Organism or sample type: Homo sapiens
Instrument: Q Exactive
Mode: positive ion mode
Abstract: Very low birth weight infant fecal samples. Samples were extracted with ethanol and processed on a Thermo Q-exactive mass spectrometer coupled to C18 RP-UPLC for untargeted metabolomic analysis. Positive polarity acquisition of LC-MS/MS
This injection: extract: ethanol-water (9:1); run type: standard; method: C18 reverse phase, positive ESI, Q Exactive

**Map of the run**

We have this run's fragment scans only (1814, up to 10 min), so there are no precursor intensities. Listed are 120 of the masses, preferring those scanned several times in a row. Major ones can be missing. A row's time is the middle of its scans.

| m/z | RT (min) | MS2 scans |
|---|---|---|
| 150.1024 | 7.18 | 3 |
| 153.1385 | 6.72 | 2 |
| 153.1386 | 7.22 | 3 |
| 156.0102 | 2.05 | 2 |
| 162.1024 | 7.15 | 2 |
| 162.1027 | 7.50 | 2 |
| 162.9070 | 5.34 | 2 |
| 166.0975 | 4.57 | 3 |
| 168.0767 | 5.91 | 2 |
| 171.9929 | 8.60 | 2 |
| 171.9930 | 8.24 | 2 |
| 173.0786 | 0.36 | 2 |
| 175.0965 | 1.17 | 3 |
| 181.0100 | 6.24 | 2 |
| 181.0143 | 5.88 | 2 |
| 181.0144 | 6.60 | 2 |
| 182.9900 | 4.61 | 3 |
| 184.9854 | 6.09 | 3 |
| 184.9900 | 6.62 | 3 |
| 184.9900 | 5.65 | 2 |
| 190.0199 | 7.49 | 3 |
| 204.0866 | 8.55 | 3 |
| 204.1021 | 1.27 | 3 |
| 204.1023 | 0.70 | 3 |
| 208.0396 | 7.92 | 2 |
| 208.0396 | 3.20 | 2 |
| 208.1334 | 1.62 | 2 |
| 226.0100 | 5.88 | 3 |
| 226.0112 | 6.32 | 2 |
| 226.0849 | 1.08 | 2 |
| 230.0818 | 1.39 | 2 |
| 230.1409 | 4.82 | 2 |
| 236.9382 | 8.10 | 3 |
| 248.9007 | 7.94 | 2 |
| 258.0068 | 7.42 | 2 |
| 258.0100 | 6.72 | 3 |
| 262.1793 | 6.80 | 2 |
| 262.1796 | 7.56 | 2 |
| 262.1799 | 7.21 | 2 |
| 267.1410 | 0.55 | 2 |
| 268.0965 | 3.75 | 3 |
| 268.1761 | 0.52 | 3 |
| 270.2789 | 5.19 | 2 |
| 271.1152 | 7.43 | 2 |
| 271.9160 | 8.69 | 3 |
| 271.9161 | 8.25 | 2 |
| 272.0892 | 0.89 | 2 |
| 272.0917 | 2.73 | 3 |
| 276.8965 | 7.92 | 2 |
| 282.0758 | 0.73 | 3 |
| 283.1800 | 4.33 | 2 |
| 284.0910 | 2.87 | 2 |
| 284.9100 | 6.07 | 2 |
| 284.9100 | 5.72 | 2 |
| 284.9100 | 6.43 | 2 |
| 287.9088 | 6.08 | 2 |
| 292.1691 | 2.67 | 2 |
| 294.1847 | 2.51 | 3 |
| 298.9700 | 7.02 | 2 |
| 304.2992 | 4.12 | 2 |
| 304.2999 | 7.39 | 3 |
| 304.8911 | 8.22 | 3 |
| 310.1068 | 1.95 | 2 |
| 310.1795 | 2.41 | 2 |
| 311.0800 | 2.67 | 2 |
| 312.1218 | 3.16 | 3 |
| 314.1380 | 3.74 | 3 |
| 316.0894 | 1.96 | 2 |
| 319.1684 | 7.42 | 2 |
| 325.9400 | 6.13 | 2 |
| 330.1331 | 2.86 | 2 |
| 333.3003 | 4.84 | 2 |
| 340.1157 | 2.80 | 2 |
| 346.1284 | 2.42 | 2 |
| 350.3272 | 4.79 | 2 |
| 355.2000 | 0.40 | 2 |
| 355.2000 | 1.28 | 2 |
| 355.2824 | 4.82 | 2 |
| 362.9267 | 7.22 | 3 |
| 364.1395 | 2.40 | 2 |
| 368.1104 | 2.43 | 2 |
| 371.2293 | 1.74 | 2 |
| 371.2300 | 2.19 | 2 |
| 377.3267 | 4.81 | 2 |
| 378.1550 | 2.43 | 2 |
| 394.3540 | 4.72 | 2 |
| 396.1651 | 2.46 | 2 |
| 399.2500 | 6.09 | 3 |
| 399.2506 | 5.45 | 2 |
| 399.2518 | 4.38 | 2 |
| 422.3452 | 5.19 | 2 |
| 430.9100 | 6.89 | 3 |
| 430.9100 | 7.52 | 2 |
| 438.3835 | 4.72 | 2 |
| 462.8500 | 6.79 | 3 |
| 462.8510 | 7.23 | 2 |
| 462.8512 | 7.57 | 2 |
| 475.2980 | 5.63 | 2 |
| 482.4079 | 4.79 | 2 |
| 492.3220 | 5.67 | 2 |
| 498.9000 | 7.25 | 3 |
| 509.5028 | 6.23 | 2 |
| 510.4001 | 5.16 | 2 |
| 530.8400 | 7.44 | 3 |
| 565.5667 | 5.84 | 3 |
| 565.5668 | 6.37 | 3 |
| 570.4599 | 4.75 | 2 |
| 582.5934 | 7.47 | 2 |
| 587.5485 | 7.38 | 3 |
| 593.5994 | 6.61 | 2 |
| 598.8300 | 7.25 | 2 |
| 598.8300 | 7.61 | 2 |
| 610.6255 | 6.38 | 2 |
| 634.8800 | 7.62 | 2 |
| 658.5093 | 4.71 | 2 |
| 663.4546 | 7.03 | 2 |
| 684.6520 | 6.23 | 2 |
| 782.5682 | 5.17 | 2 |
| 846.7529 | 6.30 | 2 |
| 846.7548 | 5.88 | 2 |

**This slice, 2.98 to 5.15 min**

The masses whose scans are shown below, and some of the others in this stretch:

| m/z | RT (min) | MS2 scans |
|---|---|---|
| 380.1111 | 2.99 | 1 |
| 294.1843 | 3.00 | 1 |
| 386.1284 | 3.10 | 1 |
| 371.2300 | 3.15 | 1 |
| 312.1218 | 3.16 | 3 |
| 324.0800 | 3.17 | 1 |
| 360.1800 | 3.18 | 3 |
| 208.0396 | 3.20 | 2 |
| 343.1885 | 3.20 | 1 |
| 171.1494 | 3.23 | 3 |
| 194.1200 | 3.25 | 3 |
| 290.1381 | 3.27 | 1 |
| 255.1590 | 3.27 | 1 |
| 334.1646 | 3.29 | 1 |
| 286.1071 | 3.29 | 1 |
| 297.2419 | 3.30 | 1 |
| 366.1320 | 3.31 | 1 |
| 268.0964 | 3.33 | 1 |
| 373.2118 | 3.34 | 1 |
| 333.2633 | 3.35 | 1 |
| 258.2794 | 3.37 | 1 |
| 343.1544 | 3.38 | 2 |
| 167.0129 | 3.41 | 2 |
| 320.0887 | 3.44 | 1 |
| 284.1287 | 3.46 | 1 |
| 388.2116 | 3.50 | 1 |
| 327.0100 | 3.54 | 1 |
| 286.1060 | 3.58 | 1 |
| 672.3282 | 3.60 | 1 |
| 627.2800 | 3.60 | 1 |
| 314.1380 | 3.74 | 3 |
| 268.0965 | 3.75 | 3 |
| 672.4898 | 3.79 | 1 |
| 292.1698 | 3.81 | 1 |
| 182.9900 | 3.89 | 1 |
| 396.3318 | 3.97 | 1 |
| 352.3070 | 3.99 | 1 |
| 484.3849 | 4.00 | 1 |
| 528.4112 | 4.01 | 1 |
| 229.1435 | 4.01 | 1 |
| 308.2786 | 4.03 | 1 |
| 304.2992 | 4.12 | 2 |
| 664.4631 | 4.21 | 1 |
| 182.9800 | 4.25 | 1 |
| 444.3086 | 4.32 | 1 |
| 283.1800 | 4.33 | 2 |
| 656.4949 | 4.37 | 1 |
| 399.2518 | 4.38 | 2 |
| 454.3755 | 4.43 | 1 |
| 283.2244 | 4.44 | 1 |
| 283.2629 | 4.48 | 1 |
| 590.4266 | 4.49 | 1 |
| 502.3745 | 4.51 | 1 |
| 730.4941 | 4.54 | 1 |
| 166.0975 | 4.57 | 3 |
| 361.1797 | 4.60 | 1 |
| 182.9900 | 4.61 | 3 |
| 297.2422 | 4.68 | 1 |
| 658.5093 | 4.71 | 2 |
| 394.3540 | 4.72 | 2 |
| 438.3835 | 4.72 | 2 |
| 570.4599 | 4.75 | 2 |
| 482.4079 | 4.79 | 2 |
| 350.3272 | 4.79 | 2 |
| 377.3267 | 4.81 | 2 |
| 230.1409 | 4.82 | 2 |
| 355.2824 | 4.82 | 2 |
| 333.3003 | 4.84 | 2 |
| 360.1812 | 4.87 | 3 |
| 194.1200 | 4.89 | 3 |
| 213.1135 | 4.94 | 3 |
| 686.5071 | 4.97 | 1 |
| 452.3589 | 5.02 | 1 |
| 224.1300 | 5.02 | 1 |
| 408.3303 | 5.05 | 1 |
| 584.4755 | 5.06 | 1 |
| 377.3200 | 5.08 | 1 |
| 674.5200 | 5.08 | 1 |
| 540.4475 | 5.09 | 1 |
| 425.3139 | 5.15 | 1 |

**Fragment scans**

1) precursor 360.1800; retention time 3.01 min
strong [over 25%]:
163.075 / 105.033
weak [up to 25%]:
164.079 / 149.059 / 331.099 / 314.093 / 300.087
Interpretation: Tentatively Di(propylene glycol) dibenzoate, CC(COCC(C)OC(=O)c1ccccc1)OC(=O)c1ccccc1 (C20H22O5, [M+NH4]+). Class: Benzene and substituted derivatives.
Peaks: 105.033 = C7H5O+; 163.075 = C10H11O2+
Structure candidates for C20H22O5 [M+NH4]+, most likely first: Di(propylene glycol) dibenzoate, CC(COCC(C)OC(=O)c1ccccc1)OC(=O)c1ccccc1: 63%; 2-(2-benzoyloxypropoxy)propyl benzoate, CC(COC(=O)c1ccccc1)OCC(C)OC(=O)c1ccccc1: 14%; 2-(1-benzoyloxypropan-2-yloxy)propyl benzoate, CC(COC(=O)c1ccccc1)OC(C)COC(=O)c1ccccc1: 6%; 3-(3-benzoyloxypropoxy)propyl benzoate, O=C(OCCCOCCCOC(=O)c1ccccc1)c1ccccc1: 4%; something else: 13%

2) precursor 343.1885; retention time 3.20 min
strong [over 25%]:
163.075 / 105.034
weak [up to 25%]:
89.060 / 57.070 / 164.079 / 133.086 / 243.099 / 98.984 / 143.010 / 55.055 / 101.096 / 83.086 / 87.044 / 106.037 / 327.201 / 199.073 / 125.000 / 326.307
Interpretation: Best ion formula, uncertain: C16H27N2O6+. This scan alone may not settle the call.
Peaks: 55.055 = C4H7+; 57.070 = C4H9+; 83.086 = C6H11+; 87.044 = C4H7O2+; 89.060 = C4H9O2+; 101.096 = C6H13O+; 105.034 = C7H5O+; 133.086 = C6H13O3+; 163.075 = C10H11O2+; 243.099 = C10H15N2O5+

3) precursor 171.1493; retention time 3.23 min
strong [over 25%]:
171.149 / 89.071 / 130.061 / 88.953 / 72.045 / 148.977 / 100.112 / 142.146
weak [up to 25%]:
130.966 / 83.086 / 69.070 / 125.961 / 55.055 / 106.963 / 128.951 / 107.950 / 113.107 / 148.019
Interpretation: C9H19N2O+; most likely C9H18N2O as [M+H]+. No structure assigned.
Peaks: 55.055 = C4H7+; 69.070 = C5H9+; 72.045 = C3H6NO+ (loss of C6H13N); 83.086 = C6H11+ (loss of C3H8N2O); 89.071 = C3H9N2O+ (loss of C6H10); 100.112 = C6H14N+ (loss of C3H5NO); 113.107 = C6H13N2+ (loss of C3H6O); 171.149 = C9H19N2O+ (precursor)
Structure candidates for C9H18N2O [M+H]+, most likely first: 2-amino-N-cyclohexylpropanamide, CC(N)C(=O)NC1CCCCC1: 24%; 1-Cyclohexyl-3-ethylurea, CCNC(=O)NC1CCCCC1: 12%; something else: 64%

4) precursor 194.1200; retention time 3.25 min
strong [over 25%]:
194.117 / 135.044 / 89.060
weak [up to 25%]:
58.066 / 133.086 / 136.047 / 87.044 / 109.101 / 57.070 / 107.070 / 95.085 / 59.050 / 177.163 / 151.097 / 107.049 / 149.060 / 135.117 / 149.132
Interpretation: C11H16NO2+; most likely C11H15NO2 as [M+H]+. No structure assigned.
Peaks: 57.070 = C4H9+; 58.066 = C3H8N+; 59.050 = C3H7O+; 87.044 = C4H7O2+; 95.085 = C7H11+ (loss of C4H5NO2); 109.101 = C8H13+ (loss of C3H3NO2); 135.044 = C8H7O2+ (loss of C3H9N); 194.117 = C11H16NO2+ (precursor)

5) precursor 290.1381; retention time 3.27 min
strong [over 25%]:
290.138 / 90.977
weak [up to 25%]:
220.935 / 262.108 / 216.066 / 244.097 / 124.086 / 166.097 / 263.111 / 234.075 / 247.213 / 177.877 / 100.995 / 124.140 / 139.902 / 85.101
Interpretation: C16H20NO4+; most likely C16H19NO4 as [M+H]+. No structure assigned.

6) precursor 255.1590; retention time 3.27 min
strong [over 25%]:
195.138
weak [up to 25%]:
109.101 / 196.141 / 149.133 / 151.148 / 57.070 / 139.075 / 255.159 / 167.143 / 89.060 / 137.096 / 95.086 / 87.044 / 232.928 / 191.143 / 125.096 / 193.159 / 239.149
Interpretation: C14H23O4+; most likely C14H22O4 as [M+H]+. No structure assigned.
Peaks: 57.070 = C4H9+; 87.044 = C4H7O2+; 95.086 = C7H11+; 109.101 = C8H13+; 125.096 = C8H13O+; 137.096 = C9H13O+; 139.075 = C8H11O2+; 149.133 = C11H17+; 151.148 = C11H19+; 167.143 = C11H19O+ (loss of C3H4O3); 191.143 = C13H19O+ (loss of CH2O2 + H2O); 193.159 = C13H21O+ (loss of CH2O3); 195.138 = C12H19O2+ (loss of C2H4O2); 255.159 = C14H23O4+ (precursor)

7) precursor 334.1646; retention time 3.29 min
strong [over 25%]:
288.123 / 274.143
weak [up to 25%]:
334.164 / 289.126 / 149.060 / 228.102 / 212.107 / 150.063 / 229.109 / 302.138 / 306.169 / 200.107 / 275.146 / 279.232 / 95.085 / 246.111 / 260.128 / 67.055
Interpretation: C18H24NO5+; most likely C18H23NO5 as [M+H]+. No structure assigned.
Peaks: 67.055 = C5H7+; 95.085 = C7H11+; 149.060 = C9H9O2+; 200.107 = C13H14NO+; 212.107 = C14H14NO+; 228.102 = C14H14NO2+; 229.109 = C14H15NO2+•; 246.111 = C14H16NO3+ (loss of C4H8O2); 260.128 = C15H18NO3+ (loss of C3H6O2); 274.143 = C16H20NO3+ (loss of C2H4O2); 288.123 = C16H18NO4+ (loss of C2H6O); 302.138 = C17H20NO4+ (loss of CH4O); 306.169 = C17H24NO4+ (loss of CO); 334.164 = C18H24NO5+ (precursor)

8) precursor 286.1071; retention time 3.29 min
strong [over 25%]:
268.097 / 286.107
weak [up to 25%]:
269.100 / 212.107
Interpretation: [M+H]+ of C16H15NO4, probably Coumarin 343, O=C(O)c1cc2cc3c4c(c2oc1=O)CCCN4CCC3.
Peaks: 268.097 = C16H14NO3+ (loss of H2O); 286.107 = C16H16NO4+ (precursor)
Structure candidates for C16H15NO4 [M+H]+, most likely first: Coumarin 343, O=C(O)c1cc2cc3c4c(c2oc1=O)CCCN4CCC3: 82%; something else: 18%

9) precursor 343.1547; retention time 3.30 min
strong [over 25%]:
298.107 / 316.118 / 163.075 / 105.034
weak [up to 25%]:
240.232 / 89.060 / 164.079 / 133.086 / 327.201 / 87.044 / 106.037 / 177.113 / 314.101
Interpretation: The ion is C20H23O5+. Much of the strong signal is not assigned to this ion.

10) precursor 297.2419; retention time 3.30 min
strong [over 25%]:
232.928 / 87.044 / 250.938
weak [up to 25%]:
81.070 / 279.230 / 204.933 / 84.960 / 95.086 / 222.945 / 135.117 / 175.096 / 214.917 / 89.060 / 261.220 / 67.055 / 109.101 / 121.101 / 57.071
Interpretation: C18H33O3+; most likely C18H32O3 as [M+H]+. No structure assigned. Much of the strong signal is not assigned to this ion.

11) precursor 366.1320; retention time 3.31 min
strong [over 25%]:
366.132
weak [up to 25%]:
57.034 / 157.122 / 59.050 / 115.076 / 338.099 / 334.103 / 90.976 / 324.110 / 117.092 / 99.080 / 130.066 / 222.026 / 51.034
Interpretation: C19H21NNaO5+; most likely C19H21NO5 as [M+Na]+. No structure assigned. Another ion of the same compound would help confirm this.
Peaks: 57.034 = C3H5O+; 59.050 = C3H7O+; 99.080 = C6H11O+; 115.076 = C6H11O2+; 117.092 = C6H13O2+; 130.066 = C9H8N+; 157.122 = C9H17O2+; 338.099 = C17H17NNaO5+ (loss of C2H4); 366.132 = C19H21NNaO5+ (precursor)

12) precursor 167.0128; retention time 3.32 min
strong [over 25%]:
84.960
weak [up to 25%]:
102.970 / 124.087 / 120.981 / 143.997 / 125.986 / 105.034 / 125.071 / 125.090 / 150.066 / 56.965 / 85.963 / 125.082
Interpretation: Likely calcium adduct ion: CaC5H7N2O2+.

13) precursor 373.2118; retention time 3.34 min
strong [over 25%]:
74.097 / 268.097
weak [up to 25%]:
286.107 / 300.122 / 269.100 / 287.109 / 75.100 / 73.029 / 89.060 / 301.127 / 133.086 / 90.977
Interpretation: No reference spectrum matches. Ranked ion formulas (unconfirmed): C21H29N2O4+ 0.23. By mass alone: 74.097 C4H12N+.

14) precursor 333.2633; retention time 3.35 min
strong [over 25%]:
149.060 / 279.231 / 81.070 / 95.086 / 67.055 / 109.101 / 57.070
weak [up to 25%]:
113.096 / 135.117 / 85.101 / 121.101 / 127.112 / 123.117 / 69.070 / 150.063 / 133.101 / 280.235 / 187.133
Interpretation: The ion is C18H37O5+.
Peaks: 57.070 = C4H9+; 67.055 = C5H7+; 69.070 = C5H9+; 81.070 = C6H9+; 85.101 = C6H13+; 95.086 = C7H11+; 109.101 = C8H13+; 113.096 = C7H13O+; 121.101 = C9H13+; 123.117 = C9H15+; 127.112 = C8H15O+; 133.101 = C10H13+; 135.117 = C10H15+; 187.133 = C10H19O3+; 279.231 = C18H31O2+ (loss of 3 H2O)

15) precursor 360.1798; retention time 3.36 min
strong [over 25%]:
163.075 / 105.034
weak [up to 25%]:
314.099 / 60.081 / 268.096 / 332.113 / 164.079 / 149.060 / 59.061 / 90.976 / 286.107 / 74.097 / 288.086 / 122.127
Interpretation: Tentatively Di(propylene glycol) dibenzoate, CC(COCC(C)OC(=O)c1ccccc1)OC(=O)c1ccccc1 (C20H22O5, [M+NH4]+). Class: Benzene and substituted derivatives.
Peaks: 105.034 = C7H5O+; 163.075 = C10H11O2+
Structure candidates for C20H22O5 [M+NH4]+, most likely first: Di(propylene glycol) dibenzoate, CC(COCC(C)OC(=O)c1ccccc1)OC(=O)c1ccccc1: 60%; 2-(2-benzoyloxypropoxy)propyl benzoate, CC(COC(=O)c1ccccc1)OCC(C)OC(=O)c1ccccc1: 14%; 2-(1-benzoyloxypropan-2-yloxy)propyl benzoate, CC(COC(=O)c1ccccc1)OC(C)COC(=O)c1ccccc1: 6%; 3-(3-benzoyloxypropoxy)propyl benzoate, O=C(OCCCOCCCOC(=O)c1ccccc1)c1ccccc1: 4%; something else: 16%

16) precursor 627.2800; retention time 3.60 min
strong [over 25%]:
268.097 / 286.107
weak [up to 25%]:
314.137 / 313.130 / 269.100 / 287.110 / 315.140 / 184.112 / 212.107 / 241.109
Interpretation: Best ion formula, uncertain: C29H48KO12+. Another ion of the same compound would help confirm this.

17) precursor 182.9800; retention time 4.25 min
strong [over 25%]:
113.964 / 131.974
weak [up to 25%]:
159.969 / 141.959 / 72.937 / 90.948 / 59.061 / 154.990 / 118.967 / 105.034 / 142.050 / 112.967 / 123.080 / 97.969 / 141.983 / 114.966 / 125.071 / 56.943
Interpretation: Reads as inorganic or metal-containing ion.

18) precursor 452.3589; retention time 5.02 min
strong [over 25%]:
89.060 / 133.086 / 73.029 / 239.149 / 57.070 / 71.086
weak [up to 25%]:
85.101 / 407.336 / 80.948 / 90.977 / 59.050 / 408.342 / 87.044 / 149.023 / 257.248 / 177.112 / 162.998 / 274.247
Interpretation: C23H50NO7+; most likely C23H46O7 as [M+NH4]+. No structure assigned. Class: Carboxylic acids and derivatives.
Peaks: 57.070 = C4H9+; 59.050 = C3H7O+; 71.086 = C5H11+; 73.029 = C3H5O2+; 85.101 = C6H13+; 87.044 = C4H7O2+; 89.060 = C4H9O2+; 133.086 = C6H13O3+; 239.149 = C10H23O6+; 407.336 = C22H47O6+ (loss of CH3NO)
Structure candidates for C23H46O7 [M+NH4]+, most likely first: CCCCCCCCCCCCOCCOCCOCCOCCOCCOC=O (in silico): 9%; C=CCCCCCCCCCOCCOCCOCCOCCOCCOCCO: 7%; something else: 84%

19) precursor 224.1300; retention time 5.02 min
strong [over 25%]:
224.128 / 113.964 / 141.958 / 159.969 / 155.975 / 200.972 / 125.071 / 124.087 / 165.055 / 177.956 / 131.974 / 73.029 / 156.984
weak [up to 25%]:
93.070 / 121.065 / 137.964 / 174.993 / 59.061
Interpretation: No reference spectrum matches. No formula scored well. By mass alone: 93.070 C7H9+, 73.029 C3H5O2+.

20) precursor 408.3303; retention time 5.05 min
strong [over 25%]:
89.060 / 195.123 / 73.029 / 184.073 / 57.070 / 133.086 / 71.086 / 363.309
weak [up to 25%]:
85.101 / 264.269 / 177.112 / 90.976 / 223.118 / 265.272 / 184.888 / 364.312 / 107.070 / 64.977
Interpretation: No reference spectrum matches. Ranked ion formulas (unconfirmed): C21H46NO6+ 0.33. Losses from the precursor: CH3NO to 363.309. By mass alone: 89.060 C4H9O2+, 85.101 C6H13+, 73.029 C3H5O2+, 71.086 C5H11+, 57.070 C4H9+. Commonly read as 89.060 (polyethylene glycol unit), though other structures fit.

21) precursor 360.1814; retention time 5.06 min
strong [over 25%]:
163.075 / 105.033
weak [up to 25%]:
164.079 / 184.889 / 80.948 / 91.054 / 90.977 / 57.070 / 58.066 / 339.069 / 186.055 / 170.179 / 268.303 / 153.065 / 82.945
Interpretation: Tentatively Di(propylene glycol) dibenzoate, CC(COCC(C)OC(=O)c1ccccc1)OC(=O)c1ccccc1 (C20H22O5, [M+NH4]+).
Peaks: 105.033 = C7H5O+; 163.075 = C10H11O2+
Structure candidates for C20H22O5 [M+NH4]+, most likely first: Di(propylene glycol) dibenzoate, CC(COCC(C)OC(=O)c1ccccc1)OC(=O)c1ccccc1: 61%; 2-(2-benzoyloxypropoxy)propyl benzoate, CC(COC(=O)c1ccccc1)OCC(C)OC(=O)c1ccccc1: 14%; 2-(1-benzoyloxypropan-2-yloxy)propyl benzoate, CC(COC(=O)c1ccccc1)OC(C)COC(=O)c1ccccc1: 6%; 3-(3-benzoyloxypropoxy)propyl benzoate, O=C(OCCCOCCCOC(=O)c1ccccc1)c1ccccc1: 4%; something else: 15%

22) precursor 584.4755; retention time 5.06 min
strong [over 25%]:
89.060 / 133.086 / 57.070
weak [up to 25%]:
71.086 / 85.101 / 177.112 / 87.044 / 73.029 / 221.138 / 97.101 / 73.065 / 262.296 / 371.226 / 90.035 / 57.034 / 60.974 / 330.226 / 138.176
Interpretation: Tentatively CCCCCCCCCCCCCCOCCOCCOCCOCCOCCOCCOCCOCCO or a related isomer (C30H62O9, [M+NH4]+).
Peaks: 57.070 = C4H9+; 71.086 = C5H11+; 73.029 = C3H5O2+; 85.101 = C6H13+; 87.044 = C4H7O2+; 89.060 = C4H9O2+; 97.101 = C7H13+; 133.086 = C6H13O3+; 177.112 = C8H17O4+; 221.138 = C10H21O5+

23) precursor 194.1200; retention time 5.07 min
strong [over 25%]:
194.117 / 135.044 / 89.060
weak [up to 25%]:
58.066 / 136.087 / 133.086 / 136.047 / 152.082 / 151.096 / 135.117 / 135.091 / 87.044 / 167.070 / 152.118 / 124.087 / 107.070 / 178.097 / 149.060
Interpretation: C11H16NO2+; most likely C11H15NO2 as [M+H]+. No structure assigned.
Peaks: 58.066 = C3H8N+; 87.044 = C4H7O2+; 135.044 = C8H7O2+ (loss of C3H9N); 135.117 = C10H15+ (loss of CHNO2); 149.060 = C9H9O2+ (loss of C2H7N); 194.117 = C11H16NO2+ (precursor)

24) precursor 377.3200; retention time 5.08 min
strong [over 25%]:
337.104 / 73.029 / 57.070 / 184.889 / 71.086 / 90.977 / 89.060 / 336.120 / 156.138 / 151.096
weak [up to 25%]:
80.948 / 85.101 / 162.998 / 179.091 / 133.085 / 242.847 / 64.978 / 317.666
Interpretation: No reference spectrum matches. No formula scored well. By mass alone: 89.060 C4H9O2+, 85.101 C6H13+, 73.029 C3H5O2+, 71.086 C5H11+, 57.070 C4H9+. Commonly read as 89.060 (polyethylene glycol unit), though other structures fit.

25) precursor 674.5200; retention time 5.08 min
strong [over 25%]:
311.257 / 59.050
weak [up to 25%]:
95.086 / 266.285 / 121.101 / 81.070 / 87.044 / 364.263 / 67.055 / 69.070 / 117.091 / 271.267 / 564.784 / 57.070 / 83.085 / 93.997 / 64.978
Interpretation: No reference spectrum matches. Ranked ion formulas (unconfirmed): C37H72NO9+ 0.52. Under C37H72NO9+: peaks explained: 364.263 C25H34NO+, 311.257 C19H35O3+, 266.285 C18H36N+, 121.101 C9H13+, 117.091 C6H13O2+, 95.086 C7H11+, 87.044 C4H7O2+, 83.085 C6H11+, 81.070 C6H9+, 69.070 C5H9+, 67.055 C5H7+, 59.050 C3H7O+, 57.070 C4H9+.

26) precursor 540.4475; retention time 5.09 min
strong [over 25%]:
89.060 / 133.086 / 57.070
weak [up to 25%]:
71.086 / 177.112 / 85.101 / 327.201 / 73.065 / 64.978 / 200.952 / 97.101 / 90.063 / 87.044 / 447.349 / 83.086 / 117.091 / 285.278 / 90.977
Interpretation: Tentatively CCCCCCCCCCCCCCOCCOCCOCCOCCOCCOCCOCCO or a related isomer (C28H58O8, [M+NH4]+). Class: Organooxygen compounds.
Peaks: 57.070 = C4H9+; 71.086 = C5H11+; 73.065 = C4H9O+; 85.101 = C6H13+; 97.101 = C7H13+; 327.201 = C14H31O8+

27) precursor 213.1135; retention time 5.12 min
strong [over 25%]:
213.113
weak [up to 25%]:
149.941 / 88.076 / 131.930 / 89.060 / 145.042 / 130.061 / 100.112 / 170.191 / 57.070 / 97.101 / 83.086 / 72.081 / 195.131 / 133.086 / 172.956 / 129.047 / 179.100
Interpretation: Best ion formula, uncertain: C11H17O4+. Possibly formed in the source.

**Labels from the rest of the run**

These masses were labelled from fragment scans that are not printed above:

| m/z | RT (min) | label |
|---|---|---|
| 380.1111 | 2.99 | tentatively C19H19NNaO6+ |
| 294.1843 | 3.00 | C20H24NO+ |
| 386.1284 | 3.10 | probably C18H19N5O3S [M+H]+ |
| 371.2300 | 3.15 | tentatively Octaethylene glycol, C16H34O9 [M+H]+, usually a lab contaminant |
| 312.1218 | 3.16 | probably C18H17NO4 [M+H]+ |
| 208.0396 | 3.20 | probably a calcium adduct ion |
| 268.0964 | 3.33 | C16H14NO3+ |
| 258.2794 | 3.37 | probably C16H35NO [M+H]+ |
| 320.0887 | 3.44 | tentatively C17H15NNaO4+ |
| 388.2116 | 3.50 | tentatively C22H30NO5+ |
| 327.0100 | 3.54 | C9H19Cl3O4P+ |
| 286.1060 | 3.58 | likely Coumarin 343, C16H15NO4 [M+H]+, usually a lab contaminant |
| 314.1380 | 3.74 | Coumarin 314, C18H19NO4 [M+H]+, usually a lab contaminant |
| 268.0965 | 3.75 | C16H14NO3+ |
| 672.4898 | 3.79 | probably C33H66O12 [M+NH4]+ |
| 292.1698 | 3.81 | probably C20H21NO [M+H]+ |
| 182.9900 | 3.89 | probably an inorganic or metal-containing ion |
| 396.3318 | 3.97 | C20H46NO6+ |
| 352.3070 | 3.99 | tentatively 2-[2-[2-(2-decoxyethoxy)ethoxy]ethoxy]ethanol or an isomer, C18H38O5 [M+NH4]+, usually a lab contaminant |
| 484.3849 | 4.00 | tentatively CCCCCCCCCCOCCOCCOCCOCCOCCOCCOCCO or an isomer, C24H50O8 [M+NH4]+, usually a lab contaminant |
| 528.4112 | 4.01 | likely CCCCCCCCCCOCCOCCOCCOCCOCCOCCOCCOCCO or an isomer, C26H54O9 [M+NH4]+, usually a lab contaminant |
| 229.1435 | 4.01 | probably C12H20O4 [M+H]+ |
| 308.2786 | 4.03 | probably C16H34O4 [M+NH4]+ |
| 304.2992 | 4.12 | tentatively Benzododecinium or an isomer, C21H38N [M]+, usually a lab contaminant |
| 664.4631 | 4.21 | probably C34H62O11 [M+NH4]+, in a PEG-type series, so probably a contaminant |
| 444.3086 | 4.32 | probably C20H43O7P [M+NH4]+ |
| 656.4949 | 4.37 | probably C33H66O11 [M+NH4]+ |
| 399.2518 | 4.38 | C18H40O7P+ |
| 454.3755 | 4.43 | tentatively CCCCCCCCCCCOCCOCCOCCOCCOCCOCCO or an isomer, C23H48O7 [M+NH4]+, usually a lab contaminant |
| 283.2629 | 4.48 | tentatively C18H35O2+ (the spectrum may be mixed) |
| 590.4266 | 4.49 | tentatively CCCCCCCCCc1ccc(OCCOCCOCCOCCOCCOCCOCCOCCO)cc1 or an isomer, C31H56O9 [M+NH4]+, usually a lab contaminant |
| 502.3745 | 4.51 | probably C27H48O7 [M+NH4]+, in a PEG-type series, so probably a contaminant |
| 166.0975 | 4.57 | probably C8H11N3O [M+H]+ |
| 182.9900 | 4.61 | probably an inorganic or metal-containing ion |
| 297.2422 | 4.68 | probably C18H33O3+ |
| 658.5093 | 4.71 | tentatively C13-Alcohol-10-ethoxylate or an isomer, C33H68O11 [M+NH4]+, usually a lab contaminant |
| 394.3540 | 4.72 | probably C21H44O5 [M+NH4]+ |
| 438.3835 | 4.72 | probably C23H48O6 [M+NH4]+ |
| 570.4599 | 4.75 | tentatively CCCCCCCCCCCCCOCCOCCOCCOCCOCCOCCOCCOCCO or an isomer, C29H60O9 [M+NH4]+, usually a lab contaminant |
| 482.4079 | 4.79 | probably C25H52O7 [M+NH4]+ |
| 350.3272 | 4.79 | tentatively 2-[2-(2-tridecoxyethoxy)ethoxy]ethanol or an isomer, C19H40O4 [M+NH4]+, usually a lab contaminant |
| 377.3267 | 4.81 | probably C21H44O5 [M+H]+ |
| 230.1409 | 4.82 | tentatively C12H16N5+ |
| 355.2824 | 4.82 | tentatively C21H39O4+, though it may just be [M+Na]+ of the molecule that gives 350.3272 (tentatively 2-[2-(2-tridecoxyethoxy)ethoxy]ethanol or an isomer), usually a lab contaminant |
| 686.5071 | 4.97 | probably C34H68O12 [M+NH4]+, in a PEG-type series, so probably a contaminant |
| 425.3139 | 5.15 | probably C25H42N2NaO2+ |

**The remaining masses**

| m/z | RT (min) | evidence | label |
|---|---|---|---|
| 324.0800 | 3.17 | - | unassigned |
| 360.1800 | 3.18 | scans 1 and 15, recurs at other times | tentatively Di(propylene glycol) dibenzoate, C20H22O5 [M+NH4]+, usually a lab contaminant (perhaps background, or a peak's tail) |
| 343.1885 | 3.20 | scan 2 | tentatively C16H27N2O6+ |
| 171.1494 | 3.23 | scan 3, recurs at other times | probably C9H18N2O [M+H]+ (perhaps background, or a peak's tail) |
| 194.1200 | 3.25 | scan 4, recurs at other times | probably C11H15NO2 [M+H]+ (perhaps background, or a peak's tail) |
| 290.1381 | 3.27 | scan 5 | probably C16H19NO4 [M+H]+ |
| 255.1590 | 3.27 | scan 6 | probably C14H22O4 [M+H]+ |
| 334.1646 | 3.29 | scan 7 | probably C18H23NO5 [M+H]+ |
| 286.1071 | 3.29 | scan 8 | likely Coumarin 343, C16H15NO4 [M+H]+, usually a lab contaminant |
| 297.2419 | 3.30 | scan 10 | probably C18H32O3 [M+H]+ (the spectrum may be mixed) |
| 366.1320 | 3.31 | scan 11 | probably C19H21NO5 [M+Na]+ |
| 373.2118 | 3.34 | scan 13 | unassigned |
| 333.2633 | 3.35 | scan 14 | C18H37O5+ |
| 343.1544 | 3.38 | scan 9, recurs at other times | probably C20H23O5+ (the spectrum may be mixed) (perhaps background, or a peak's tail) |
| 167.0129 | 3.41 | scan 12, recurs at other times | probably a calcium adduct ion (perhaps background, or a peak's tail) |
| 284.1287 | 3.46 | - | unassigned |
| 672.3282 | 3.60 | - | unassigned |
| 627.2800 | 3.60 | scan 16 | tentatively C29H48KO12+ |
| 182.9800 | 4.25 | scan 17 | probably an inorganic or metal-containing ion |
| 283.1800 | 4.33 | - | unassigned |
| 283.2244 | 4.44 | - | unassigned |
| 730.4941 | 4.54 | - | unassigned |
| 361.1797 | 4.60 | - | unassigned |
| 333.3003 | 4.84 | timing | probably [M+H]+ of the molecule that gives 350.3272 (tentatively 2-[2-(2-tridecoxyethoxy)ethoxy]ethanol or an isomer), usually a lab contaminant |
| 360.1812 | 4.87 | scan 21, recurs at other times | tentatively Di(propylene glycol) dibenzoate, C20H22O5 [M+NH4]+, usually a lab contaminant (perhaps background, or a peak's tail) |
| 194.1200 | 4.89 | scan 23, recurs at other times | probably C11H15NO2 [M+H]+ (perhaps background, or a peak's tail) |
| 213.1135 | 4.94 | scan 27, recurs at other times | tentatively C11H17O4+ (perhaps background, or a peak's tail) |
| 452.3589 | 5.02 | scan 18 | probably C23H46O7 [M+NH4]+ |
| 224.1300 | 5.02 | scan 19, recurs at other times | unassigned (perhaps background, or a peak's tail) |
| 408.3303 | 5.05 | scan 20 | unassigned |
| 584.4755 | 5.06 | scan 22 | tentatively CCCCCCCCCCCCCCOCCOCCOCCOCCOCCOCCOCCOCCO or an isomer, C30H62O9 [M+NH4]+, usually a lab contaminant |
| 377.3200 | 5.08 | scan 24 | unassigned |
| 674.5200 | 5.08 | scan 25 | unassigned |
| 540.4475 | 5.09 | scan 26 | tentatively CCCCCCCCCCCCCCOCCOCCOCCOCCOCCOCCOCCO or an isomer, C28H58O8 [M+NH4]+, usually a lab contaminant |

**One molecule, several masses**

- At 4.79 min, 2 masses probably come from one molecule, tentatively 2-[2-(2-tridecoxyethoxy)ethoxy]ethanol or an isomer (C19H40O4), usually a lab contaminant: 350.3272 [M+NH4]+ and 333.3003 [M+H]+.